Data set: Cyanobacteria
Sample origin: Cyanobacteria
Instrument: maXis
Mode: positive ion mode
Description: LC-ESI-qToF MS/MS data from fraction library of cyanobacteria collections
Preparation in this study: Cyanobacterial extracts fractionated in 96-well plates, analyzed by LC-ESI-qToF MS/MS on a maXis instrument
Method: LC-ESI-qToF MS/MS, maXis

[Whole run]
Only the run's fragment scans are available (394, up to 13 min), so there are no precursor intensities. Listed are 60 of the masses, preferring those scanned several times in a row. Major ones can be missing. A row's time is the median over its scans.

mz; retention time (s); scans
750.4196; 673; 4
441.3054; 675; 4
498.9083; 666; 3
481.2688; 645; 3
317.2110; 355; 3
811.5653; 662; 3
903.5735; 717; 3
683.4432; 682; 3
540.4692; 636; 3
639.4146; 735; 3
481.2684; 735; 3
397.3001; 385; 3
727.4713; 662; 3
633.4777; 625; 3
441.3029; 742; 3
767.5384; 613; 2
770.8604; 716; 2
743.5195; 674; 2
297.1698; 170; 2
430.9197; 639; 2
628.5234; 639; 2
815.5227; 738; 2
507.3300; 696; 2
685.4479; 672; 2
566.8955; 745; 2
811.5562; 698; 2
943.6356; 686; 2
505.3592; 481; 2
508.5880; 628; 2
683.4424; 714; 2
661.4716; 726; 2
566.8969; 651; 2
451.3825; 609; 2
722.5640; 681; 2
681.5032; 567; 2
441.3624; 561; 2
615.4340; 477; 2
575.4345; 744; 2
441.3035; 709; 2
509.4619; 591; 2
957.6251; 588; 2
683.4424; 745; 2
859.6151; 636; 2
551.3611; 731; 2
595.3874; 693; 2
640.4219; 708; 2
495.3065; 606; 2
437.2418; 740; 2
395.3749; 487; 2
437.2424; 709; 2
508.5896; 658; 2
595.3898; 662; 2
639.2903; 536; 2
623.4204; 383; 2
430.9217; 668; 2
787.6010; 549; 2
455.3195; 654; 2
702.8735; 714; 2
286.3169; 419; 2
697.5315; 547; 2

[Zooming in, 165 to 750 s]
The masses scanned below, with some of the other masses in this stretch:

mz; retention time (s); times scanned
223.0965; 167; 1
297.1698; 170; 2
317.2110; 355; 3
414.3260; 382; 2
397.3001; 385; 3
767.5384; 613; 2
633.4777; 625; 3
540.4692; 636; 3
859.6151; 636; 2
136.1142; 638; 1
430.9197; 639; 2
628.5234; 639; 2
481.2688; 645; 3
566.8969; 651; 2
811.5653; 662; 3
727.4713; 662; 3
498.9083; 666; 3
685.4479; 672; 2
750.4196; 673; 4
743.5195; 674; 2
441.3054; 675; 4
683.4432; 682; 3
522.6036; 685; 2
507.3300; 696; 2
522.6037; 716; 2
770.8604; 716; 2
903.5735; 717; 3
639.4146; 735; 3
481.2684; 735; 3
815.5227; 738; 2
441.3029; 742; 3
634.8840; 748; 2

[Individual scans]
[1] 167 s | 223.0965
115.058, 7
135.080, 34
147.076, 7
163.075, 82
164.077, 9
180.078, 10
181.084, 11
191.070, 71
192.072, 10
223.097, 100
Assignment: The ion is C12H15O4+. (p = 0.99).
Assigned peaks:
  135.080: C9H11O+ loss of C3H4O3
  163.075: C10H11O2+ loss of C2H4O2
  181.084: C10H13O3+ loss of C2H2O
  191.070: C11H11O3+ loss of CH4O
  223.097: C12H15O4+ precursor

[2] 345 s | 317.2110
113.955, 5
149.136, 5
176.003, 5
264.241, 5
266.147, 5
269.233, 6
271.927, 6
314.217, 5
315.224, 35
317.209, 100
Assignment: Tentative composition C20H29O3+. A better scan would help confirm this.

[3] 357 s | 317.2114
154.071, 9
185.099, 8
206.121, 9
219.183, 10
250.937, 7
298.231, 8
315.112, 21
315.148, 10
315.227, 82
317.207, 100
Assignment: Tentative composition C20H29O3+. A better scan would help confirm this.

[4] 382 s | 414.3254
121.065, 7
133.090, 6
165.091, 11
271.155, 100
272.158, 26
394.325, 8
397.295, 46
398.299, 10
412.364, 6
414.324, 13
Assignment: Tentative composition C23H44NO5+. A better scan would help confirm this. (p = 0.74).
Chance of each structure for C23H40O5 [M+NH4]+:
  CCCCCCC(C)(C)c1ccc(OCCOCCOCCOCCO)cc1: 26%
  something else: 74%
Assigned peaks:
  121.065: C8H9O+
  165.091: C10H13O2+
  271.155: C14H23O5+ loss of C9H21N
  397.295: C23H41O5+ loss of NH3
  414.324: C23H44NO5+ precursor

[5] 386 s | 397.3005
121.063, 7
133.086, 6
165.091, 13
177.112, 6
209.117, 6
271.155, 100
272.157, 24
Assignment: Tentatively CCCCCCC(C)(C)c1ccc(OCCOCCOCCOCCO)cc1 or a related isomer (C23H40O5, [M+H]+). (p = 0.51).
Chance of each structure for C23H40O5 [M+H]+:
  CCCCCCC(C)(C)c1ccc(OCCOCCOCCOCCO)cc1: 38%
  CCCC(C)(CC(C)C)c1ccc(OCCOCCOCCOCCO)cc1: 5%
  CCC(C)CCC(CC)c1ccc(OCCOCCOCCOCCO)cc1: 4%
  something else: 53%
Assigned peaks:
  121.063: C8H9O+
  165.091: C10H13O2+
  209.117: C12H17O3+ loss of C11H24O2
  271.155: C14H23O5+ loss of C9H18

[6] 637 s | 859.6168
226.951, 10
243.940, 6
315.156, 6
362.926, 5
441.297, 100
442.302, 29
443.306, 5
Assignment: Tentative composition C52H84NaO8+. A better scan would help confirm this. (p = 0.72)

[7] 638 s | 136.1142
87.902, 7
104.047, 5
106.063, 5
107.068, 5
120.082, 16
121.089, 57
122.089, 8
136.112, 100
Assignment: The ion is C9H14N+. (p = 0.92).
Assigned peaks:
  106.063: C7H8N+ loss of C2H6
  120.082: C8H10N+ loss of CH4
  136.112: C9H14N+ precursor

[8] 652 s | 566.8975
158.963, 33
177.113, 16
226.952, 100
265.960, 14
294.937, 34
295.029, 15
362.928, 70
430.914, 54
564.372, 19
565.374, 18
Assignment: Reads as inorganic or metal-containing ion. A better scan would help confirm this. (p = 0.61)

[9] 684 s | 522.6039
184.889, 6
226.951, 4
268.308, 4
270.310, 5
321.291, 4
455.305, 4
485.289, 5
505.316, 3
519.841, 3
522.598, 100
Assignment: Tentative composition C36H76N+. A better scan would help confirm this.

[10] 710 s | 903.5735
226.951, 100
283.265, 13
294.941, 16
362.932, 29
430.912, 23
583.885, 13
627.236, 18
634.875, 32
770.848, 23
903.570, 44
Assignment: Tentative composition C55H75N4O7+. A better scan would help confirm this. Some main peaks are unassigned, so the spectrum may be mixed.

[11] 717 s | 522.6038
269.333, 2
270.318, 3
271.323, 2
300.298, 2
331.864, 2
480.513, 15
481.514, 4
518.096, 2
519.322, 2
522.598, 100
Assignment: Tentative composition C36H76N+. A better scan would help confirm this.

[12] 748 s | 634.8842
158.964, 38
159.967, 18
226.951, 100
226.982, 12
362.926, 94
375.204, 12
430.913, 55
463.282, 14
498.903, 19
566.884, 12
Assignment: Reads as inorganic or metal-containing ion. A better scan would help confirm this. (p = 0.76)

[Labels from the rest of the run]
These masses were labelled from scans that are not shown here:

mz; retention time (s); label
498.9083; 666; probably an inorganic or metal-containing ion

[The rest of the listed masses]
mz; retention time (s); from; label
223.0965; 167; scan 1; C12H15O4+
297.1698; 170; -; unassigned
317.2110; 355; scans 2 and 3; tentatively C20H29O3+
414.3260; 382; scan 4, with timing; probably [M+NH4]+ of the molecule that gives 397.3001 (tentatively CCCCCCC(C)(C)c1ccc(OCCOCCOCCOCCO)cc1 or an isomer), usually a lab contaminant
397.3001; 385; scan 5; tentatively CCCCCCC(C)(C)c1ccc(OCCOCCOCCOCCO)cc1 or an isomer, C23H40O5 [M+H]+, usually a lab contaminant
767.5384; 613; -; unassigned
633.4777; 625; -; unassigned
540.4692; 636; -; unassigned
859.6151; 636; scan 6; tentatively C52H84NaO8+
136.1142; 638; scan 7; C9H14N+
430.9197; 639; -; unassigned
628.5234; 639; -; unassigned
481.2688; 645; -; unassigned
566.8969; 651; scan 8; probably an inorganic or metal-containing ion
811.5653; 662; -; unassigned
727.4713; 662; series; probably an ethoxylated polymer, one of a series with steps of C2H4O
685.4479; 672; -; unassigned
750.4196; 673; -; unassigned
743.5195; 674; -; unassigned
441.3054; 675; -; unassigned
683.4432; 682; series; probably an ethoxylated polymer, one of a series with steps of C2H4O
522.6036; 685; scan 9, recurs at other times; tentatively C36H76N+ (perhaps background, or a peak's tail)
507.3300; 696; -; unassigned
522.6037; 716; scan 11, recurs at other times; tentatively C36H76N+ (perhaps background, or a peak's tail)
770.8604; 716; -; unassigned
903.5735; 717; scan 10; tentatively C55H75N4O7+ (the spectrum may be mixed)
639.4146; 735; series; probably an ethoxylated polymer, one of a series with steps of C2H4O
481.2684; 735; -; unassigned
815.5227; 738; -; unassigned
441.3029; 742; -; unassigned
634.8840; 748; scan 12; probably an inorganic or metal-containing ion

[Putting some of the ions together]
- At 385 s, 2 masses probably come from one molecule, tentatively CCCCCCC(C)(C)c1ccc(OCCOCCOCCOCCO)cc1 or an isomer (C23H40O5), usually a lab contaminant: 397.3001 [M+H]+ and 414.3260 [M+NH4]+.